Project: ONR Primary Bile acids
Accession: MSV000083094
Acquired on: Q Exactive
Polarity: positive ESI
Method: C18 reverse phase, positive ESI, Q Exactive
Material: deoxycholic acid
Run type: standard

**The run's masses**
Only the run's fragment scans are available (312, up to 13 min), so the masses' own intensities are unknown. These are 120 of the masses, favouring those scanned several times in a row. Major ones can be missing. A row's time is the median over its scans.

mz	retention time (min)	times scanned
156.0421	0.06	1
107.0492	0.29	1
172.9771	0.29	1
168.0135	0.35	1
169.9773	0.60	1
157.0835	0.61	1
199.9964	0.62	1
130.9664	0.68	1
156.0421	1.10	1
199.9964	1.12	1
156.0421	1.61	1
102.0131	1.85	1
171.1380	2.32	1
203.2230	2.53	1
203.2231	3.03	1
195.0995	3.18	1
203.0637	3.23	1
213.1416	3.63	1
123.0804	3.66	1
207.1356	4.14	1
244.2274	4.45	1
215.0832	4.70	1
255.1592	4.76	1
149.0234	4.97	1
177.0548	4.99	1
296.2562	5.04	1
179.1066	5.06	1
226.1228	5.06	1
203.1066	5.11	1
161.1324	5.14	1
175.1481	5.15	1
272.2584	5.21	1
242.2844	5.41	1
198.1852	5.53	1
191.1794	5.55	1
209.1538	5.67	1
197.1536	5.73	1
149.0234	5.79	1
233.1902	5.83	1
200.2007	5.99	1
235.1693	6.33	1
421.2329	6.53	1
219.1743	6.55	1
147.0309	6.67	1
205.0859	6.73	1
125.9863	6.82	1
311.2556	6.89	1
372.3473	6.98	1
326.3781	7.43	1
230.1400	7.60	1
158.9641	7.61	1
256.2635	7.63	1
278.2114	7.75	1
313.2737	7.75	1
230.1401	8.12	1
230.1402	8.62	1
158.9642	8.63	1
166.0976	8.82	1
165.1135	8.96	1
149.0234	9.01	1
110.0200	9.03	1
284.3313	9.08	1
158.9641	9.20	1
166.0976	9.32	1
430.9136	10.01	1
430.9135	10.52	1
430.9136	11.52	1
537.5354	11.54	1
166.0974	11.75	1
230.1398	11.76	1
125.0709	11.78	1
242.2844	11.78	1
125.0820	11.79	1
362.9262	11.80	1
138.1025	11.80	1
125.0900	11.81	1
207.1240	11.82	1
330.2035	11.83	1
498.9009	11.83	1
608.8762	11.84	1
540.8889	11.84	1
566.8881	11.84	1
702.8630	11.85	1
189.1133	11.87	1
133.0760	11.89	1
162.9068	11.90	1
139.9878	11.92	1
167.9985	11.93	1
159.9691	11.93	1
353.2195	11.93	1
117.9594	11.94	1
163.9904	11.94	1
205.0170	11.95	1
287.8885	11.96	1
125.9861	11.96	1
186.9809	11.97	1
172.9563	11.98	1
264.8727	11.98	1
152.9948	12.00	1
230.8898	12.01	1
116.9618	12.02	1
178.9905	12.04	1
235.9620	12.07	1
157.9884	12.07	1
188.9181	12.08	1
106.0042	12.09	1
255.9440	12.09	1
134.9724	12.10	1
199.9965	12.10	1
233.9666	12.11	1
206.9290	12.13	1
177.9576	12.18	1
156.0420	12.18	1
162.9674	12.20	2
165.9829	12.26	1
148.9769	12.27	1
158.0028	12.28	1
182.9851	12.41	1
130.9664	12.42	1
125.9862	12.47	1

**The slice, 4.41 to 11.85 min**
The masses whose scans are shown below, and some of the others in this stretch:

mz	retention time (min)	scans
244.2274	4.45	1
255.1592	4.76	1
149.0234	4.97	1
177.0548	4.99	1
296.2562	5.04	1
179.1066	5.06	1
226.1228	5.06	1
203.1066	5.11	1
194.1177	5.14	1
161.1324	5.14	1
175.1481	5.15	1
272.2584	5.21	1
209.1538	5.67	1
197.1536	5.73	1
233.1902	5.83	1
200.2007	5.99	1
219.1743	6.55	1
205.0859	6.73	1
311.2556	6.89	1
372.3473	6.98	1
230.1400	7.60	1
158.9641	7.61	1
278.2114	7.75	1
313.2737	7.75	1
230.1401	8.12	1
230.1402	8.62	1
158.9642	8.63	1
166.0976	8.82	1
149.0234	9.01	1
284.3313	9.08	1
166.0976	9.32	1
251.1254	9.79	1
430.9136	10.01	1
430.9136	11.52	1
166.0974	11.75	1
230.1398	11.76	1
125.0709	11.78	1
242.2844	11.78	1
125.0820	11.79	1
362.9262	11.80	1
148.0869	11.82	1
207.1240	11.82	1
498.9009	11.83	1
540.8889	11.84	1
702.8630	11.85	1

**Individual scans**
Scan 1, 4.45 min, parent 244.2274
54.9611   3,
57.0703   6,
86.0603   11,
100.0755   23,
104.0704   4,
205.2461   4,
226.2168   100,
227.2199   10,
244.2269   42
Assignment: Likely formula C14H29NO2 ([M+H]+, ion C14H30NO2+). (p = 0.95).
Peak assignments: 57.0703 C4H9+ | 86.0603 C4H8NO+ | 100.0755 C5H10NO+ | 104.0704 C4H10NO2+ | 226.2168 C14H28NO+ loss of H2O | 244.2269 C14H30NO2+ precursor

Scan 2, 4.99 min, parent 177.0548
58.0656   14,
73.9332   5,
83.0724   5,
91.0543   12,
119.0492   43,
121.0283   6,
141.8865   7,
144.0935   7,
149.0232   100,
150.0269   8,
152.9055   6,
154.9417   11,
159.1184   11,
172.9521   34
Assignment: The ion is C10H9O3+. (p = 0.99).
Structure candidates for C10H10O4 [M+H-H2O]+, most likely first: 0.29 Monoethyl phthalate, CCOC(=O)c1ccccc1C(=O)O | 0.71 other
Peak assignments: 91.0543 C7H7+ loss of C3H2O3 | 119.0492 C8H7O+ loss of C2H2O2 | 121.0283 C7H5O2+ loss of C3H4O | 149.0232 C8H5O3+ loss of C2H4

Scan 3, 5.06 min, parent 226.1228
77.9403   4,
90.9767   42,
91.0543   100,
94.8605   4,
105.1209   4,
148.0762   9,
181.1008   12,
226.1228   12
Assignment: The ion is C15H16NO+. (p = 1.00).
Peak assignments: 91.0543 C7H7+ | 148.0762 C9H10NO+ loss of C6H6 | 181.1008 C14H13+ loss of CH3NO | 226.1228 C15H16NO+ precursor

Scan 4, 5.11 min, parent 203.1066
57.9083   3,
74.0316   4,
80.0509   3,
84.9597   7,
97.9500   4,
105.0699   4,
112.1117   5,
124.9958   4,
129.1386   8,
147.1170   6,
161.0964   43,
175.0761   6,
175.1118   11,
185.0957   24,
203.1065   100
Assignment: The ion is C13H15O2+. (p = 0.99).
Structure candidates for C13H14O2 [M+H]+, most likely first: 0.15 octadecanoyl-[ACP], C=C(C)C1Cc2cc(C(C)=O)ccc2O1 | 0.85 other
Peak assignments: 105.0699 C8H9+ loss of C5H6O2 | 147.1170 C11H15+ loss of C2O2 | 161.0964 C11H13O+ loss of C2H2O | 175.0761 C11H11O2+ loss of C2H4 | 175.1118 C12H15O+ loss of CO | 185.0957 C13H13O+ loss of H2O | 203.1065 C13H15O2+ precursor

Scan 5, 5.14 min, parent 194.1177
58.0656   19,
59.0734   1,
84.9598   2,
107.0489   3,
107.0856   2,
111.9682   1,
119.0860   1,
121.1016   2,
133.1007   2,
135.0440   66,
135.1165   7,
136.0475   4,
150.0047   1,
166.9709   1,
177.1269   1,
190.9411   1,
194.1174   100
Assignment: The ion is C11H16NO2+. (p = 1.00).
Peak assignments: 58.0656 C3H8N+ | 107.0489 C7H7O+ loss of C4H9NO | 135.0440 C8H7O2+ loss of C3H9N | 135.1165 C10H15+ loss of CHNO2 | 194.1174 C11H16NO2+ precursor

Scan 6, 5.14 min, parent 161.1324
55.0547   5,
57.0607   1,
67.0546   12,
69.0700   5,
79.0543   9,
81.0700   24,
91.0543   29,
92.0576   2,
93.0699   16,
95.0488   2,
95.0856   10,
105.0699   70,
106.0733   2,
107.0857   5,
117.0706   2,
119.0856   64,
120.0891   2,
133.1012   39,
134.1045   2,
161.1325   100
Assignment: The ion is C12H17+. (p = 0.99).
Peak assignments: 55.0547 C4H7+ | 67.0546 C5H7+ loss of C7H10 | 69.0700 C5H9+ loss of C7H8 | 79.0543 C6H7+ loss of C6H10 | 81.0700 C6H9+ loss of C6H8 | 91.0543 C7H7+ loss of C5H10 | 93.0699 C7H9+ loss of C5H8 | 95.0856 C7H11+ loss of C5H6 | 105.0699 C8H9+ loss of C4H8 | 107.0857 C8H11+ loss of C4H6 | 119.0856 C9H11+ loss of C3H6 | 133.1012 C10H13+ loss of C2H4 | 161.1325 C12H17+ precursor

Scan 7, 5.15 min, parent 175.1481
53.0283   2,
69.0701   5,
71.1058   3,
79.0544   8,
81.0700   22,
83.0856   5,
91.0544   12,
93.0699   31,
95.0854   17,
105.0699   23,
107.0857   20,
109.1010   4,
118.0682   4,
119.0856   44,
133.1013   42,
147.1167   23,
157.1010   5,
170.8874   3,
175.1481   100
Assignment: The ion is C13H19+. (p = 1.00).
Peak assignments: 69.0701 C5H9+ | 79.0544 C6H7+ loss of C7H12 | 81.0700 C6H9+ loss of C7H10 | 83.0856 C6H11+ loss of C7H8 | 91.0544 C7H7+ loss of C6H12 | 93.0699 C7H9+ loss of C6H10 | 95.0854 C7H11+ loss of C6H8 | 105.0699 C8H9+ loss of C5H10 | 107.0857 C8H11+ loss of C5H8 | 109.1010 C8H13+ loss of C5H6 | 119.0856 C9H11+ loss of C4H8 | 133.1013 C10H13+ loss of C3H6 | 147.1167 C11H15+ loss of C2H4 | 175.1481 C13H19+ precursor

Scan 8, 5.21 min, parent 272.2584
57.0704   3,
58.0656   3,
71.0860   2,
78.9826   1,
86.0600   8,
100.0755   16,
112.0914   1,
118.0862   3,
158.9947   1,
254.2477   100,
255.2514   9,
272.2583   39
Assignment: Likely formula C16H33NO2 ([M+H]+, ion C16H34NO2+). (p = 0.81).
Structure candidates for C16H33NO2 [M+H]+, most likely first: 0.11 CCCCCCCCCCCCN1CCOC(O)C1 (in silico) | 0.89 other
Peak assignments: 86.0600 C4H8NO+ | 100.0755 C5H10NO+ | 254.2477 C16H32NO+ loss of H2O | 272.2583 C16H34NO2+ precursor

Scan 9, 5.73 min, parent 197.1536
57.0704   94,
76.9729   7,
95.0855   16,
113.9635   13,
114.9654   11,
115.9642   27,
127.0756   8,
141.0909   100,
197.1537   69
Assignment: Likely formula C12H20O2 ([M+H]+, ion C12H21O2+). (p = 0.95).
Structure candidates for C12H20O2 [M+H]+, most likely first: 0.44 2-tert-butyl-5,5-dimethylcyclohexane-1,3-dione, CC1(C)CC(=O)C(C(C)(C)C)C(=O)C1 | 0.06 5,5-dimethyl-3-(2-methylpropoxy)cyclohex-2-en-1-one, CC(C)COC1=CC(=O)CC(C)(C)C1 | 0.50 other
Peak assignments: 57.0704 C4H9+ | 95.0855 C7H11+ | 127.0756 C7H11O2+ loss of C5H10 | 141.0909 C8H13O2+ loss of C4H8 | 197.1537 C12H21O2+ precursor

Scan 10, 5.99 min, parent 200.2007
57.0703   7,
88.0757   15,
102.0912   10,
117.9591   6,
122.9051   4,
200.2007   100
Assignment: Likely formula C12H25NO ([M+H]+, ion C12H26NO+). (p = 0.93).
Structure candidates for C12H25NO [M+H]+, most likely first: 0.41 Dodecanamide, CCCCCCCCCCCC(N)=O | 0.59 other
Peak assignments: 57.0703 C4H9+ | 88.0757 C4H10NO+ | 102.0912 C5H12NO+ loss of C7H14 | 200.2007 C12H26NO+ precursor

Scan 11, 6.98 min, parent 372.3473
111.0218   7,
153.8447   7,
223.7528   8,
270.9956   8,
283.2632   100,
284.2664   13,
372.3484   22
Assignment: The ion is C22H46NO3+. (p = 0.95).
Peak assignments: 283.2632 C18H35O2+ loss of C4H11NO | 372.3484 C22H46NO3+ precursor

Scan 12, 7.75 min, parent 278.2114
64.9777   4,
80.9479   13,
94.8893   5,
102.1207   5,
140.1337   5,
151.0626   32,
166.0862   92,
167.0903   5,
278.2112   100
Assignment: C17H27NO2, seen as [M+H]+; assigned to 2-Ethylhexyl 4-(dimethylamino)benzoate, CCCCC(CC)COC(=O)c1ccc(N(C)C)cc1. (p = 0.94). Class: Benzene and substituted derivatives.
Structure candidates for C17H27NO2 [M+H]+, most likely first: 0.94 2-Ethylhexyl 4-(dimethylamino)benzoate, CCCCC(CC)COC(=O)c1ccc(N(C)C)cc1 | 0.06 other
Peak assignments: 151.0626 C8H9NO2+• | 166.0862 C9H12NO2+ (*OC(=O)c1ccc(N(C)C)cc1) | 278.2112 C17H28NO2+ precursor

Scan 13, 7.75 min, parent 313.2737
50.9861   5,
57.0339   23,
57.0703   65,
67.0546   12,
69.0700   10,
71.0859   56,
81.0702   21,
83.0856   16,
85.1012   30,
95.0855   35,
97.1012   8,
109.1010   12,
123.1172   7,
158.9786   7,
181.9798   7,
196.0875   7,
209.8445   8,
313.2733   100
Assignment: The ion is C19H37O3+. (p = 1.00). Class: Glycerolipids.
Peak assignments: 57.0339 C3H5O+ | 57.0703 C4H9+ | 67.0546 C5H7+ | 69.0700 C5H9+ | 71.0859 C5H11+ | 81.0702 C6H9+ | 83.0856 C6H11+ | 85.1012 C6H13+ | 95.0855 C7H11+ | 97.1012 C7H13+ | 109.1010 C8H13+ | 123.1172 C9H15+ | 313.2733 C19H37O3+ precursor

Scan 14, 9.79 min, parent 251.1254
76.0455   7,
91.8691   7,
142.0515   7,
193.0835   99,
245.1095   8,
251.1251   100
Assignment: The ion is C12H20NaO4+. (p = 0.92).
Peak assignments: 193.0835 C9H14NaO3+ loss of C3H6O | 251.1251 C12H20NaO4+ precursor

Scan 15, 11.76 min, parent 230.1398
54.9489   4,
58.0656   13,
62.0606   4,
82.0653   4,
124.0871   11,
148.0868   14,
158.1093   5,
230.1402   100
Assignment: Best ion formula, uncertain: C12H16N5+. (p = 0.56).
Peak assignments: 58.0656 C3H8N+ | 82.0653 C5H8N+ | 124.0871 C6H10N3+ | 148.0868 C8H10N3+ loss of C4H6N2 | 230.1402 C12H16N5+ precursor

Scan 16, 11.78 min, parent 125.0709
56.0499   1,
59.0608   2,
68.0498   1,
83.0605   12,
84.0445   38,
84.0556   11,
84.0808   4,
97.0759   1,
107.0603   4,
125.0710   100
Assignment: The ion is C6H9N2O+. (p = 1.00). Class: Diazines.
Peak assignments: 83.0605 C4H7N2+ loss of C2H2O | 84.0445 C4H6NO+ loss of C2H3N | 107.0603 C6H7N2+ loss of H2O | 125.0710 C6H9N2O+ precursor

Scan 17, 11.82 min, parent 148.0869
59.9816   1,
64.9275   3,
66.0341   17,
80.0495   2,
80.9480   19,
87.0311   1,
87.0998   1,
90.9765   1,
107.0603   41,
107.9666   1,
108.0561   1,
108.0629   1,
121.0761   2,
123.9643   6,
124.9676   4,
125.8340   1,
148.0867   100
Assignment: The ion is C8H10N3+. (p = 1.00).
Peak assignments: 66.0341 C4H4N+ loss of C4H6N2 | 80.0495 C5H6N+ loss of C3H4N2 | 107.0603 C6H7N2+ loss of C2H3N | 121.0761 C7H9N2+ loss of HCN | 148.0867 C8H10N3+ precursor

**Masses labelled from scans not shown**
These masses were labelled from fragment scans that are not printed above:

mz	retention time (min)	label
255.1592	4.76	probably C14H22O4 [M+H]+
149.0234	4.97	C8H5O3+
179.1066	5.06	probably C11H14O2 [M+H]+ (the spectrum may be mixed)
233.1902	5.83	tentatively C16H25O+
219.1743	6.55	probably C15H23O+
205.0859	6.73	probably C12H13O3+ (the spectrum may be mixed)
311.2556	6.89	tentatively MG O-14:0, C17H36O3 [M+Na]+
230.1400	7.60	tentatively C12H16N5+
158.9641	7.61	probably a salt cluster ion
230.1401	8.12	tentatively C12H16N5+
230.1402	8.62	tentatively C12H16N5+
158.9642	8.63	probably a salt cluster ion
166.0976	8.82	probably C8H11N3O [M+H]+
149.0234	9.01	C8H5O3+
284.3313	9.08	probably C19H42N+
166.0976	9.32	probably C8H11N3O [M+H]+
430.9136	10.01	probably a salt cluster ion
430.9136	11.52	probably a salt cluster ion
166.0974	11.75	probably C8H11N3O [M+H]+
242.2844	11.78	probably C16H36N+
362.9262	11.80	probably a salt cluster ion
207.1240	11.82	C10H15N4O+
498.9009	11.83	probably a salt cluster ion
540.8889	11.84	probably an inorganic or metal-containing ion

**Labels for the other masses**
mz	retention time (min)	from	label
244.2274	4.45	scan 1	probably C14H29NO2 [M+H]+
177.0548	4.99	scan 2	C10H9O3+
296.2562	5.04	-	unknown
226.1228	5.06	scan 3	C15H16NO+
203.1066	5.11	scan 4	C13H15O2+
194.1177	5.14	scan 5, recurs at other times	C11H16NO2+ (perhaps background, or a peak's tail)
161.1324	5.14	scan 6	C12H17+
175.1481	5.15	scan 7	C13H19+
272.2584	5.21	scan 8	probably C16H33NO2 [M+H]+
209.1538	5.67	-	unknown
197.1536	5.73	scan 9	probably C12H20O2 [M+H]+
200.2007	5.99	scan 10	probably C12H25NO [M+H]+
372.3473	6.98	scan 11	C22H46NO3+
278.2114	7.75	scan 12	2-Ethylhexyl 4-(dimethylamino)benzoate, C17H27NO2 [M+H]+
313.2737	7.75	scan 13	C19H37O3+
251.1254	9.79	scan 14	C12H20NaO4+
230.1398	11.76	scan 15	tentatively C12H16N5+
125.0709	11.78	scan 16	C6H9N2O+
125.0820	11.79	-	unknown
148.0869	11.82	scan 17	C8H10N3+
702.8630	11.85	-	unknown